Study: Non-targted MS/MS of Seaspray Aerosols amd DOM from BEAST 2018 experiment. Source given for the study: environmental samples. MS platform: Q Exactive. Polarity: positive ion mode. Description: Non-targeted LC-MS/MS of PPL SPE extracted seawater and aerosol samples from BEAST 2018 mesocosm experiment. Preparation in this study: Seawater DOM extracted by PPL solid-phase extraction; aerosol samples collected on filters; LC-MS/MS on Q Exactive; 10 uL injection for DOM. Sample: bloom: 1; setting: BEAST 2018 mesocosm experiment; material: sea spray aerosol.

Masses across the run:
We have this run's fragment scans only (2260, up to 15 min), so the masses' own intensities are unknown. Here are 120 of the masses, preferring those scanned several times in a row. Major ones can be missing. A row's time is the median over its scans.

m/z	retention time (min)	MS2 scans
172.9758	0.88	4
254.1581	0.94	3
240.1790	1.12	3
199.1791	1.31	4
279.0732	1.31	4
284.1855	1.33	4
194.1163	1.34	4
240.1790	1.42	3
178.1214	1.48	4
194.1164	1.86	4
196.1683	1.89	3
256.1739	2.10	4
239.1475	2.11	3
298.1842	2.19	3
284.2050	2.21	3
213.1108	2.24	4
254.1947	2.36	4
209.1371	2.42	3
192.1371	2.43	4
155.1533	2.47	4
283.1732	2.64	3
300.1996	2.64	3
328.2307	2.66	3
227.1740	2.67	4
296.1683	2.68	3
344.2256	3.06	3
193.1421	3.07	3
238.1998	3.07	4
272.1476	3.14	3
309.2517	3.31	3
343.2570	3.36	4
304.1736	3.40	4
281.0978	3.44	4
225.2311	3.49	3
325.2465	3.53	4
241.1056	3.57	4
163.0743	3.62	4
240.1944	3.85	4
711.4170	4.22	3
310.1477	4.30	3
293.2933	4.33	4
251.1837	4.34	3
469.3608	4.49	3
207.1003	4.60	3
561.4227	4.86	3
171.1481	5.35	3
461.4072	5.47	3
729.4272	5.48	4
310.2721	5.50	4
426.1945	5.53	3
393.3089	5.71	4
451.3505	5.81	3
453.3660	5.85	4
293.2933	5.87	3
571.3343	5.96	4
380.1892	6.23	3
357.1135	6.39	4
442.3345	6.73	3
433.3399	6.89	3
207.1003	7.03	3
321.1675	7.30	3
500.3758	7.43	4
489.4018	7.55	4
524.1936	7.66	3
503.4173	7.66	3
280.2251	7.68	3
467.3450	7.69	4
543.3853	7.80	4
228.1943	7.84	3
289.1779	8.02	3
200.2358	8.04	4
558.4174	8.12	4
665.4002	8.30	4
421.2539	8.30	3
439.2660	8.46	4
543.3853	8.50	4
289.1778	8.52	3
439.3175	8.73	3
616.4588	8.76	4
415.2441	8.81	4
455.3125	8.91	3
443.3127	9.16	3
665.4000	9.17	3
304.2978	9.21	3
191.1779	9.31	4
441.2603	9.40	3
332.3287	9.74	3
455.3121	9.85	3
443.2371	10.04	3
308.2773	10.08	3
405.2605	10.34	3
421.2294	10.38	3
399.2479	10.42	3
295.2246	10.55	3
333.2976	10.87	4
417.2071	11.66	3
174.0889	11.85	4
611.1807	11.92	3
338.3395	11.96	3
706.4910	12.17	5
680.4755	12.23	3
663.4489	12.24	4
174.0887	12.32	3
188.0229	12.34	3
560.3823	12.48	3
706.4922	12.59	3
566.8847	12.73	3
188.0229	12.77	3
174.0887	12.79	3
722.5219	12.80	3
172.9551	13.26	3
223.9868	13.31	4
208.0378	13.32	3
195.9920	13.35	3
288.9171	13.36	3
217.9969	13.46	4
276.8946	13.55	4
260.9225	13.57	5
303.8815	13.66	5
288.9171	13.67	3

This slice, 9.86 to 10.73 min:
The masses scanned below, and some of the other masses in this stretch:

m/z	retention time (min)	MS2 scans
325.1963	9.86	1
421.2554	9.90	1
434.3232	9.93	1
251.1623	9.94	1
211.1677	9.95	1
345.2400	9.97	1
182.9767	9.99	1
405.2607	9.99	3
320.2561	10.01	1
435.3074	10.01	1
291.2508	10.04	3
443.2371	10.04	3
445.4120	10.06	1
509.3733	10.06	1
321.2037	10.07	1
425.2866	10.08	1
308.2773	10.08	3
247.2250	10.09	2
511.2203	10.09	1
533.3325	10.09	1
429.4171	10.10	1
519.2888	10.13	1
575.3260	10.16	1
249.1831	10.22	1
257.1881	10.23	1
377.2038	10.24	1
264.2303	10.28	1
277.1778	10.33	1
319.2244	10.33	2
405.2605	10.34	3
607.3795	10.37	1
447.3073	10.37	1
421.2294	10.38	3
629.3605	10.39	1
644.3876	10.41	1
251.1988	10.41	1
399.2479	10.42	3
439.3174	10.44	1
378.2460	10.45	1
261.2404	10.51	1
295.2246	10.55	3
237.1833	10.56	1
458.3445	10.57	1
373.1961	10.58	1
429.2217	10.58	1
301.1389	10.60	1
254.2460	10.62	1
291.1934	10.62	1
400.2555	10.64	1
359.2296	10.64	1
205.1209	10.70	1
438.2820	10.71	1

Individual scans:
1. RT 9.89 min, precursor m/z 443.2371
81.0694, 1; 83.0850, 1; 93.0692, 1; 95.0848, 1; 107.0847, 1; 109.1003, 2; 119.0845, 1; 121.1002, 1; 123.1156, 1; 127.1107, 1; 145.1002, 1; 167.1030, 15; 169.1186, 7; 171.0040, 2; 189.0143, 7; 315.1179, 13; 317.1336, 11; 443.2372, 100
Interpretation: Ion C24H36NaO6+, likely [M+Na]+ of C24H36O6; structure open.
Fragment ions:
- 81.0694: C6H9+
- 83.0850: C6H11+
- 93.0692: C7H9+
- 95.0848: C7H11+
- 107.0847: C8H11+
- 109.1003: C8H13+
- 121.1002: C9H13+
- 123.1156: C9H15+
- 127.1107: C8H15O+
- 167.1030: C8H16NaO2+
- 169.1186: C8H18NaO2+
- 189.0143: C8H6NaO4+
- 315.1179: C16H20NaO5+
- 317.1336: C16H22NaO5+
- 443.2372: precursor

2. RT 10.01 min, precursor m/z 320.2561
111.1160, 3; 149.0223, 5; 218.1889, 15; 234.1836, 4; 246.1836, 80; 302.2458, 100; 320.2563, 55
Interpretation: Ion C20H34NO2+, likely [M+H]+ of C20H33NO2; structure open.
Fragment ions:
- 218.1889: C15H24N+
- 246.1836: C16H24NO+ (C4H10O lost)
- 302.2458: C20H32NO+ (H2O lost)
- 320.2563: precursor

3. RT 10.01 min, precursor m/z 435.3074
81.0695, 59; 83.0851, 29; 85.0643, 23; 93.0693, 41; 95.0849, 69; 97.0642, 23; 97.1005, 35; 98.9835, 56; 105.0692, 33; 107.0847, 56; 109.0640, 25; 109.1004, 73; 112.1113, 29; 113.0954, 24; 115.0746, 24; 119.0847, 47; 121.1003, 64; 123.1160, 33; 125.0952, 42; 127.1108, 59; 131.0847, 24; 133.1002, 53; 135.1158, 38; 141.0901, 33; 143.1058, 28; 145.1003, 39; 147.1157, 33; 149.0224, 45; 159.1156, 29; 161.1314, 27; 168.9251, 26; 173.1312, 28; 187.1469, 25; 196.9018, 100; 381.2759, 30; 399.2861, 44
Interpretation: Best ion formula, uncertain: C26H43O5+.
Fragment ions:
- 81.0695: C6H9+
- 83.0851: C6H11+
- 85.0643: C5H9O+
- 93.0693: C7H9+
- 95.0849: C7H11+
- 97.0642: C6H9O+
- 97.1005: C7H13+
- 105.0692: C8H9+
- 107.0847: C8H11+
- 109.0640: C7H9O+
- 109.1004: C8H13+
- 113.0954: C7H13O+
- 115.0746: C6H11O2+
- 119.0847: C9H11+
- 121.1003: C9H13+
- 123.1160: C9H15+
- 125.0952: C8H13O+
- 127.1108: C8H15O+
- 131.0847: C10H11+
- 133.1002: C10H13+
- 135.1158: C10H15+
- 141.0901: C8H13O2+
- 143.1058: C8H15O2+
- 145.1003: C11H13+
- 147.1157: C11H15+
- 149.0224: C8H5O3+
- 159.1156: C12H15+
- 161.1314: C12H17+
- 173.1312: C13H17+
- 187.1469: C14H19+
- 381.2759: C26H37O2+ (3 H2O lost)
- 399.2861: C26H39O3+ (2 H2O lost)

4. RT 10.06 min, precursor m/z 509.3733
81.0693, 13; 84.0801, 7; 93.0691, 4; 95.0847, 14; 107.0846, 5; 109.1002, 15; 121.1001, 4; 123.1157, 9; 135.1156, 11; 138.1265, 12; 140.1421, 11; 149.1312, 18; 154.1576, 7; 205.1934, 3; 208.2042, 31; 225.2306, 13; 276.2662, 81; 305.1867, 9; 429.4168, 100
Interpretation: Ion C29H53N2O3S+, likely [M+H]+ of C29H52N2O3S; structure open.
Fragment ions:
- 81.0693: C6H9+
- 84.0801: C5H10N+
- 95.0847: C7H11+
- 107.0846: C8H11+
- 109.1002: C8H13+
- 121.1001: C9H13+
- 123.1157: C9H15+
- 135.1156: C10H15+
- 138.1265: C9H16N+
- 140.1421: C9H18N+
- 149.1312: C11H17+
- 154.1576: C10H20N+
- 208.2042: C14H26N+
- 225.2306: C14H29N2+
- 276.2662: C19H34N+
- 305.1867: C14H29N2O3S+
- 429.4168: C29H53N2+ (SO3 lost)

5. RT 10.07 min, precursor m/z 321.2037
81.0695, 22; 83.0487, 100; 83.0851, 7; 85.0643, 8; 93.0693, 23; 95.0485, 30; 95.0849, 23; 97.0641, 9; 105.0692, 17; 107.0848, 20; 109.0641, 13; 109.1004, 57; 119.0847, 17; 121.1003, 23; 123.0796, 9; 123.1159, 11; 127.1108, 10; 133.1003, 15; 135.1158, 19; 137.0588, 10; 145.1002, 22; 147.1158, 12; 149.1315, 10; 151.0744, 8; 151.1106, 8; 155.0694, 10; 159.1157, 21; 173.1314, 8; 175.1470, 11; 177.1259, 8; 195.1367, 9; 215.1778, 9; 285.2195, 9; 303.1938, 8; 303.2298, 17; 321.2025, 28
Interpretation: Composition C19H29O4+; not identified further.
Fragment ions:
- 81.0695: C6H9+
- 83.0487: C5H7O+
- 83.0851: C6H11+
- 85.0643: C5H9O+
- 93.0693: C7H9+
- 95.0485: C6H7O+
- 95.0849: C7H11+
- 97.0641: C6H9O+
- 105.0692: C8H9+
- 107.0848: C8H11+
- 109.0641: C7H9O+
- 109.1004: C8H13+
- 119.0847: C9H11+
- 121.1003: C9H13+
- 123.0796: C8H11O+
- 123.1159: C9H15+
- 127.1108: C8H15O+
- 133.1003: C10H13+
- 135.1158: C10H15+
- 137.0588: C8H9O2+
- 145.1002: C11H13+
- 147.1158: C11H15+
- 149.1315: C11H17+
- 151.0744: C9H11O2+
- 151.1106: C10H15O+
- 155.0694: C8H11O3+
- 159.1157: C12H15+
- 173.1314: C13H17+
- 175.1470: C13H19+
- 177.1259: C12H17O+
- 195.1367: C12H19O2+
- 215.1778: C16H23+
- 303.1938: C19H27O3+ (H2O lost)
- 321.2025: precursor

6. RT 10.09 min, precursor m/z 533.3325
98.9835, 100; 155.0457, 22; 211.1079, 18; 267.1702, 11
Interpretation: Composition C24H55O8P2+; not identified further.
Fragment ions:
- 98.9835: H4O4P+
- 155.0457: C4H12O4P+
- 211.1079: C8H20O4P+
- 267.1702: C12H28O4P+

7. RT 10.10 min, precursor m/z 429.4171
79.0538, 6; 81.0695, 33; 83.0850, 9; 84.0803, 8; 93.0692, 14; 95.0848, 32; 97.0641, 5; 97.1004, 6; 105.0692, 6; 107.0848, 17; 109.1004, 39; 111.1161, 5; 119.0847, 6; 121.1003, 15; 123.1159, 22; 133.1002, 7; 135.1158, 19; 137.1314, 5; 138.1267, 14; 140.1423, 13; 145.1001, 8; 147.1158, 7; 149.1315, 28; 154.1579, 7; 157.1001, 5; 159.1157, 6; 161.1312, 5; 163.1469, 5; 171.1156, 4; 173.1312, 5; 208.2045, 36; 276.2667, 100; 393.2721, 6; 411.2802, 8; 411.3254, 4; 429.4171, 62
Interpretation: [M+H]+ of C29H52N2; a weak lead is CC(C)=CCNCCCCN(CC=C(C)C)CC1C(C)=CCC2C(C)(C)CCCC12C or something close to it.
Fragment ions:
- 79.0538: C6H7+
- 81.0695: C6H9+
- 83.0850: C6H11+
- 84.0803: C5H10N+
- 93.0692: C7H9+
- 95.0848: C7H11+
- 97.1004: C7H13+
- 105.0692: C8H9+
- 107.0848: C8H11+
- 109.1004: C8H13+
- 111.1161: C8H15+
- 119.0847: C9H11+
- 121.1003: C9H13+
- 123.1159: C9H15+
- 133.1002: C10H13+
- 135.1158: C10H15+
- 137.1314: C10H17+
- 138.1267: C9H16N+
- 140.1423: C9H18N+
- 145.1001: C11H13+
- 147.1158: C11H15+
- 149.1315: C11H17+
- 154.1579: C10H20N+
- 157.1001: C12H13+
- 159.1157: C12H15+
- 161.1312: C12H17+
- 163.1469: C12H19+
- 171.1156: C13H15+
- 173.1312: C13H17+
- 208.2045: C14H26N+
- 276.2667: C19H34N+
- 429.4171: precursor
Chance of each structure for C29H52N2 [M+H]+:
- CC(C)=CCNCCCCN(CC=C(C)C)CC1C(C)=CCC2C(C)(C)CCCC12C 19%
- CC(C)=CCCC(C)=CCCC(C)=CCNCCCCNCC=C(C)CCC=C(C)C (in silico) 10%
- other 71%

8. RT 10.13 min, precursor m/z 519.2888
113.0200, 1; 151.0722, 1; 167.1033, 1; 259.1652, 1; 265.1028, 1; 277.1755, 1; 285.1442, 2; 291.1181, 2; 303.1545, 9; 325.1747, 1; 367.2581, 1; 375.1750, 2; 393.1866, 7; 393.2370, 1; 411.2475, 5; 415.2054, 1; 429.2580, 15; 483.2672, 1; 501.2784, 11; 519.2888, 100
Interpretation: Ion C27H44NaO8+, likely [M+Na]+ of C27H44O8; structure open.
Fragment ions:
- 151.0722: C7H12NaO2+
- 259.1652: C15H24NaO2+
- 265.1028: C12H18NaO5+
- 277.1755: C15H26NaO3+
- 285.1442: C16H22NaO3+
- 291.1181: C14H20NaO5+
- 303.1545: C16H24NaO4+
- 325.1747: C19H26NaO3+
- 367.2581: C23H36NaO2+
- 375.1750: C19H28NaO6+
- 393.1866: C19H30NaO7+
- 411.2475: C24H36NaO4+
- 415.2054: C22H32NaO6+
- 429.2580: C24H38NaO5+ (C3H6O3 lost)
- 501.2784: C27H42NaO7+ (H2O lost)
- 519.2888: precursor

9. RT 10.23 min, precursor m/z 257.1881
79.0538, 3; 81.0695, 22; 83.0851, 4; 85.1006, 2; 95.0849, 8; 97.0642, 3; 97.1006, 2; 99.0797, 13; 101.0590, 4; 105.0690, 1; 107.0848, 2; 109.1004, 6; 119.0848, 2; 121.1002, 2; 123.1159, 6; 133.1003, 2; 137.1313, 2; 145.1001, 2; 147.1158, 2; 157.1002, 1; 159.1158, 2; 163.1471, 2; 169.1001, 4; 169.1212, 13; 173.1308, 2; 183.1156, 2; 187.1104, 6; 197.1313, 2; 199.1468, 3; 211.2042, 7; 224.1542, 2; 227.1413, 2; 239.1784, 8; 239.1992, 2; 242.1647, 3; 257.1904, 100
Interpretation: Precursor loses H2O to 239.1784. Fragments with one fitting formula: 173.1308 C13H17+, 169.1001 C13H13+, 163.1471 C12H19+, 159.1158 C12H15+, 157.1002 C12H13+, 147.1158 C11H15+, 145.1001 C11H13+, 137.1313 C10H17+, 133.1003 C10H13+, 123.1159 C9H15+, 121.1002 C9H13+, 119.0848 C9H11+, 109.1004 C8H13+, 107.0848 C8H11+, 105.0690 C8H9+, 99.0797 C6H11O+, 97.1006 C7H13+, 97.0642 C6H9O+, 95.0849 C7H11+, 85.1006 C6H13+, 83.0851 C6H11+, 81.0695 C6H9+, 79.0538 C6H7+. Formula: undetermined. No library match.

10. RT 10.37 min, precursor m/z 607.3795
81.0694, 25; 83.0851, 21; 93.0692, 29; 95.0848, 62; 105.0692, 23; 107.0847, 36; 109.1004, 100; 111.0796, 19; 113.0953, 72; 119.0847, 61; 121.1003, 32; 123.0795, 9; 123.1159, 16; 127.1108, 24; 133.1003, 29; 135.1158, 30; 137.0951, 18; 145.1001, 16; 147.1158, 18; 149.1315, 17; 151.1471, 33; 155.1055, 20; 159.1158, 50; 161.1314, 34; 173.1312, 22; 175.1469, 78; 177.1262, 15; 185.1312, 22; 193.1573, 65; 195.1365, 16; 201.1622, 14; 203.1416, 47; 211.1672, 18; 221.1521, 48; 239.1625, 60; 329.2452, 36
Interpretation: Ion C34H55O9+, likely [M+H]+ of C34H54O9; structure open.
Fragment ions:
- 81.0694: C6H9+
- 83.0851: C6H11+
- 93.0692: C7H9+
- 95.0848: C7H11+
- 105.0692: C8H9+
- 107.0847: C8H11+
- 109.1004: C8H13+
- 111.0796: C7H11O+
- 113.0953: C7H13O+
- 119.0847: C9H11+
- 121.1003: C9H13+
- 123.0795: C8H11O+
- 123.1159: C9H15+
- 127.1108: C8H15O+
- 133.1003: C10H13+
- 135.1158: C10H15+
- 137.0951: C9H13O+
- 145.1001: C11H13+
- 147.1158: C11H15+
- 149.1315: C11H17+
- 151.1471: C11H19+
- 155.1055: C9H15O2+
- 159.1158: C12H15+
- 161.1314: C12H17+
- 173.1312: C13H17+
- 175.1469: C13H19+
- 177.1262: C12H17O+
- 185.1312: C14H17+
- 193.1573: C13H21O+
- 195.1365: C12H19O2+
- 201.1622: C15H21+
- 203.1416: C14H19O+
- 211.1672: C13H23O2+
- 221.1521: C14H21O2+
- 239.1625: C14H23O3+
- 329.2452: C22H33O2+

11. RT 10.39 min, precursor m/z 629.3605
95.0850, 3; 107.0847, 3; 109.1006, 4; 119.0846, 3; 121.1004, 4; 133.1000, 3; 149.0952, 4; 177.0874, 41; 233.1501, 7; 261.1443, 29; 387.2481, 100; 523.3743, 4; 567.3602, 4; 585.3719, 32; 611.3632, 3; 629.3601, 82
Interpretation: Elutes with scan 10, and together they fit one molecule, C34H54O9, as [M+H]+ there and [M+Na]+ here. So this ion is probably C34H54NaO9+.
Fragment ions:
- 177.0874: C9H14NaO2+
- 233.1501: C13H22NaO2+
- 261.1443: C14H22NaO3+
- 387.2481: C22H36NaO4+
- 567.3602: C33H52NaO6+ (CH2O3 lost)
- 585.3719: C33H54NaO7+ (CO2 lost)
- 629.3601: precursor

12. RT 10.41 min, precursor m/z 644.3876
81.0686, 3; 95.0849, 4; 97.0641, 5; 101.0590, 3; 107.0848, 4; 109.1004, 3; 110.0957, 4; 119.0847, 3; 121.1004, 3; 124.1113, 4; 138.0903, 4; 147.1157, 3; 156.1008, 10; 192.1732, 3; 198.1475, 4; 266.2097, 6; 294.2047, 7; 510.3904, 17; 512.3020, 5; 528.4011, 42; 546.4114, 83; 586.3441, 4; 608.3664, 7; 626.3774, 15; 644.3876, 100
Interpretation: Precursor loses H2O to 626.3774, H3PO4 to 546.4114. Fragments with one fitting formula: 156.1008 C8H14NO2+, 110.0957 C7H12N+, 107.0848 C8H11+, 97.0641 C6H9O+. Candidate ion formulas, none certain: C34H59ClNO8+ 0.10; C35H59KNO7+ 0.09. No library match.

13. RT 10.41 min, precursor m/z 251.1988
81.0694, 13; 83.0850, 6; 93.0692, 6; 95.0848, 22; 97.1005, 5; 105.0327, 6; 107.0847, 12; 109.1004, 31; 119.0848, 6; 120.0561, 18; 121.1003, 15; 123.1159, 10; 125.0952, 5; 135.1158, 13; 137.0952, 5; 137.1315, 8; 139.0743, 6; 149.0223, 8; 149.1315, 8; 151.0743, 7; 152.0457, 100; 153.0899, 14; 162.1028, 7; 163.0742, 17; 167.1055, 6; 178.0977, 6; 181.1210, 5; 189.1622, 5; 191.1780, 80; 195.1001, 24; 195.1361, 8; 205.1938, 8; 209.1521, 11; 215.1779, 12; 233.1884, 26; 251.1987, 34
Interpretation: Ion C16H27O2+, likely [M+H]+ of C16H26O2; structure open.
Fragment ions:
- 81.0694: C6H9+
- 83.0850: C6H11+
- 93.0692: C7H9+
- 95.0848: C7H11+
- 97.1005: C7H13+
- 105.0327: C7H5O+
- 107.0847: C8H11+
- 109.1004: C8H13+
- 119.0848: C9H11+
- 120.0561: C8H8O+•
- 121.1003: C9H13+
- 123.1159: C9H15+
- 125.0952: C8H13O+
- 135.1158: C10H15+
- 137.0952: C9H13O+
- 137.1315: C10H17+
- 139.0743: C8H11O2+
- 149.1315: C11H17+
- 151.0743: C9H11O2+
- 153.0899: C9H13O2+ (C7H14 lost)
- 167.1055: C10H15O2+ (C6H12 lost)
- 181.1210: C11H17O2+ (C5H10 lost)
- 189.1622: C14H21+ (C2H6O2 lost)
- 191.1780: C14H23+ (C2H4O2 lost)
- 195.1361: C12H19O2+ (C4H8 lost)
- 205.1938: C15H25+ (CH2O2 lost)
- 209.1521: C13H21O2+ (C3H6 lost)
- 215.1779: C16H23+ (2 H2O lost)
- 233.1884: C16H25O+ (H2O lost)
- 251.1987: precursor
Chance of each structure for C16H26O2 [M+H]+:
- Sclareolide, CC1(C)CCCC2(C)C1CCC1(C)OC(=O)CC12 24%
- CC1CCC2C(C)(C)CCCC23CC(=O)OC13C 7%
- CC1CCC2=C(CCCC2(C)C)C1(C)CC(=O)O 4%
- CC1(C)CCCC2(C)C3CCC(=O)OC3CCC12 3%
- other 62%

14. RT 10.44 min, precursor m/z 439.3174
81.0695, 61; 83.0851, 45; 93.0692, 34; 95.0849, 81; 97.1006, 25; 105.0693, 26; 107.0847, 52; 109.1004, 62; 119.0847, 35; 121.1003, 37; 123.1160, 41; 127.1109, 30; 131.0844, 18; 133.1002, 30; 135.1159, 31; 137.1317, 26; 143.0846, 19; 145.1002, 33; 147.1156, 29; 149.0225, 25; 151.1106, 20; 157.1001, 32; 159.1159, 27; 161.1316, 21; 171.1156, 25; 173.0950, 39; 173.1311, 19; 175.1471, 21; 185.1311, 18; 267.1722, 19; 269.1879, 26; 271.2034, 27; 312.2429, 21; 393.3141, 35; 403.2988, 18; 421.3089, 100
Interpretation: Composition C29H43O3+; not identified further.
Fragment ions:
- 81.0695: C6H9+
- 83.0851: C6H11+
- 93.0692: C7H9+
- 95.0849: C7H11+
- 97.1006: C7H13+
- 105.0693: C8H9+
- 107.0847: C8H11+
- 109.1004: C8H13+
- 119.0847: C9H11+
- 121.1003: C9H13+
- 123.1160: C9H15+
- 127.1109: C8H15O+
- 131.0844: C10H11+
- 133.1002: C10H13+
- 135.1159: C10H15+
- 137.1317: C10H17+
- 143.0846: C11H11+
- 145.1002: C11H13+
- 147.1156: C11H15+
- 149.0225: C8H5O3+
- 151.1106: C10H15O+
- 157.1001: C12H13+
- 159.1159: C12H15+
- 161.1316: C12H17+
- 171.1156: C13H15+
- 173.0950: C12H13O+
- 173.1311: C13H17+
- 175.1471: C13H19+
- 185.1311: C14H17+
- 267.1722: C19H23O+
- 269.1879: C19H25O+
- 271.2034: C19H27O+
- 312.2429: C22H32O+•

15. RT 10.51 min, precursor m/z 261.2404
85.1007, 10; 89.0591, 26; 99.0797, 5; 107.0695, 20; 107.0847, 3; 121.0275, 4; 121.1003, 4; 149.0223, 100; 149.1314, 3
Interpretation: Best ion formula, uncertain: C15H33O3+. The call may need more than this one scan. Much of the strong signal is not assigned to this ion.

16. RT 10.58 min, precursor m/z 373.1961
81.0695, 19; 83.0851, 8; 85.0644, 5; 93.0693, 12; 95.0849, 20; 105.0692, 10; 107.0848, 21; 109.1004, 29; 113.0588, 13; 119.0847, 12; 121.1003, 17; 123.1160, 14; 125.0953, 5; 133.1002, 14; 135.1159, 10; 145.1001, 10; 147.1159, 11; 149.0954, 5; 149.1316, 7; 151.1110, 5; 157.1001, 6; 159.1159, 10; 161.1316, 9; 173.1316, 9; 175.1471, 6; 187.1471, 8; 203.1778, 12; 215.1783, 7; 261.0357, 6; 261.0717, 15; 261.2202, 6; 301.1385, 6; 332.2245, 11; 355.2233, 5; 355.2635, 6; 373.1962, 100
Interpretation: Ion C20H30NaO5+, likely [M+Na]+ of C20H30O5; structure open.
Fragment ions:
- 81.0695: C6H9+
- 83.0851: C6H11+
- 85.0644: C5H9O+
- 93.0693: C7H9+
- 95.0849: C7H11+
- 105.0692: C8H9+
- 107.0848: C8H11+
- 109.1004: C8H13+
- 113.0588: C6H9O2+
- 119.0847: C9H11+
- 121.1003: C9H13+
- 123.1160: C9H15+
- 125.0953: C8H13O+
- 133.1002: C10H13+
- 135.1159: C10H15+
- 145.1001: C11H13+
- 147.1159: C11H15+
- 149.0954: C10H13O+
- 149.1316: C11H17+
- 151.1110: C10H15O+
- 157.1001: C12H13+
- 159.1159: C12H15+
- 161.1316: C12H17+
- 173.1316: C13H17+
- 175.1471: C13H19+
- 187.1471: C14H19+
- 203.1778: C15H23+
- 215.1783: C16H23+
- 261.0717: C12H14NaO5+
- 261.2202: C18H29O+
- 301.1385: C16H22NaO4+ (C4H8O lost)
- 373.1962: precursor

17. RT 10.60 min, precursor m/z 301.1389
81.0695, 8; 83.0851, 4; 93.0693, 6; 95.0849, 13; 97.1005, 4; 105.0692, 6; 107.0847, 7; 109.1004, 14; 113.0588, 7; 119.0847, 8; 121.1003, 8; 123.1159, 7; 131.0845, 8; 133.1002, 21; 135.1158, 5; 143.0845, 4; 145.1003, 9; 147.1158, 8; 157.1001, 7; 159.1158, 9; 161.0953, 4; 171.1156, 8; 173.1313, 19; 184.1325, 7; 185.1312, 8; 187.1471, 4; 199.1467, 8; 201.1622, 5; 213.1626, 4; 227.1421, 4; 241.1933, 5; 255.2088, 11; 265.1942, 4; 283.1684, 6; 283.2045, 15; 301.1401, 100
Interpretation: Ion C16H22NaO4+, likely [M+Na]+ of C16H22O4; structure open.
Fragment ions:
- 81.0695: C6H9+
- 83.0851: C6H11+
- 93.0693: C7H9+
- 95.0849: C7H11+
- 97.1005: C7H13+
- 105.0692: C8H9+
- 107.0847: C8H11+
- 109.1004: C8H13+
- 113.0588: C6H9O2+
- 119.0847: C9H11+
- 121.1003: C9H13+
- 123.1159: C9H15+
- 131.0845: C10H11+
- 133.1002: C10H13+
- 135.1158: C10H15+
- 143.0845: C11H11+
- 145.1003: C11H13+
- 147.1158: C11H15+
- 157.1001: C12H13+
- 159.1158: C12H15+
- 161.0953: C11H13O+
- 171.1156: C13H15+
- 173.1313: C13H17+
- 185.1312: C14H17+
- 187.1471: C14H19+
- 199.1467: C15H19+
- 227.1421: C16H19O+
- 301.1401: precursor

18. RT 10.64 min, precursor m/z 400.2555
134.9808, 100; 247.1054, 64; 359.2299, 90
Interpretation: Best ion formula, uncertain: C19H40NNaO4P+. Another ion of the same compound would help confirm this.
Fragment ions:
- 134.9808: CH5NaO4P+
- 247.1054: C9H21NaO4P+
- 359.2299: C17H37NaO4P+ (C2H3N lost)

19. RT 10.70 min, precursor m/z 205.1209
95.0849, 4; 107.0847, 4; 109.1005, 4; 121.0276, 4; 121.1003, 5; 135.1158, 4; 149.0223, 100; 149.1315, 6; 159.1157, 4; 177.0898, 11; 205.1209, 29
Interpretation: Composition C13H17O2+; not identified further. Much of the strong signal is not assigned to this ion.

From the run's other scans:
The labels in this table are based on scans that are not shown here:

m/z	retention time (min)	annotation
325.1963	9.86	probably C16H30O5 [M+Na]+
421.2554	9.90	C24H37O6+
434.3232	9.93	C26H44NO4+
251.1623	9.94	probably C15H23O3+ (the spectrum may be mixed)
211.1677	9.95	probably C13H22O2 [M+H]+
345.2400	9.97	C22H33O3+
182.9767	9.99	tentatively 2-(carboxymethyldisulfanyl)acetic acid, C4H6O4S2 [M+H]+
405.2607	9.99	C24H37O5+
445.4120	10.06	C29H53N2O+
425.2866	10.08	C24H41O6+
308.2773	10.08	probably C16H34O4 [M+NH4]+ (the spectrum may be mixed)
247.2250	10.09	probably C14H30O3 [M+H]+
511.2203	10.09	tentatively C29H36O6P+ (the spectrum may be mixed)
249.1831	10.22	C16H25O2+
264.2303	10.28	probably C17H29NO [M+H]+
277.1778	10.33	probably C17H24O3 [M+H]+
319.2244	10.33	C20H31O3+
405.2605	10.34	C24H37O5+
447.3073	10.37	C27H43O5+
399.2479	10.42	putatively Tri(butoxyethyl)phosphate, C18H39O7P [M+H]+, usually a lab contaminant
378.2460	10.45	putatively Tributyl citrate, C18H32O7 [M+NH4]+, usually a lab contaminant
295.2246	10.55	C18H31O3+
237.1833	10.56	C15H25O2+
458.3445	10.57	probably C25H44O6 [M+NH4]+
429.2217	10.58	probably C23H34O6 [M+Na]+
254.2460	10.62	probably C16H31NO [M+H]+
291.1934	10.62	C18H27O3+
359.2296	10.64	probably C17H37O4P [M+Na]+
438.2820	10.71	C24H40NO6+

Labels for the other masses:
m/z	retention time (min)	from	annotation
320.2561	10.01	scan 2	probably C20H33NO2 [M+H]+
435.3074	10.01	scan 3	tentatively C26H43O5+
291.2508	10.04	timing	probably [M+H]+ of the molecule that gives 308.2773 (C16H34O4)
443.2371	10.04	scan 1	probably C24H36O6 [M+Na]+
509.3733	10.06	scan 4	probably C29H52N2O3S [M+H]+
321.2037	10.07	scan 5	C19H29O4+
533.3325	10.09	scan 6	C24H55O8P2+
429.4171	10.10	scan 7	tentatively CC(C)=CCNCCCCN(CC=C(C)C)CC1C(C)=CCC2C(C)(C)CCCC12C or an isomer, C29H52N2 [M+H]+
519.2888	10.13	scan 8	probably C27H44O8 [M+Na]+
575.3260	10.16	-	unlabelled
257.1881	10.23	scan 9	unlabelled
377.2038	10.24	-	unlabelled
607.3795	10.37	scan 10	probably C34H54O9 [M+H]+
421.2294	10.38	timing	probably [M+Na]+ of the molecule that gives 399.2479 (putatively Tri(butoxyethyl)phosphate), usually a lab contaminant
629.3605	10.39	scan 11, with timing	probably [M+Na]+ of the molecule that gives 607.3795 (C34H54O9)
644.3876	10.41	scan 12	unlabelled
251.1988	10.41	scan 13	probably C16H26O2 [M+H]+
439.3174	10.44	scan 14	C29H43O3+
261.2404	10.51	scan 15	tentatively C15H33O3+ (the spectrum may be mixed)
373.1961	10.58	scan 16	probably C20H30O5 [M+Na]+
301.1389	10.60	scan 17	probably C16H22O4 [M+Na]+
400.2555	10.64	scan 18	tentatively C19H40NNaO4P+
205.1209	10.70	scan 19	probably C13H17O2+ (the spectrum may be mixed)

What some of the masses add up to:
- At 10.08 min, 2 masses probably come from one molecule, C16H34O4: 308.2773 [M+NH4]+ and 291.2508 [M+H]+.
- At 10.37 min, 2 masses probably come from one molecule, C34H54O9: 607.3795 [M+H]+ and 629.3605 [M+Na]+.
- At 10.42 min, 2 masses probably come from one molecule, putatively Tri(butoxyethyl)phosphate (C18H39O7P), usually a lab contaminant: 399.2479 [M+H]+ and 421.2294 [M+Na]+.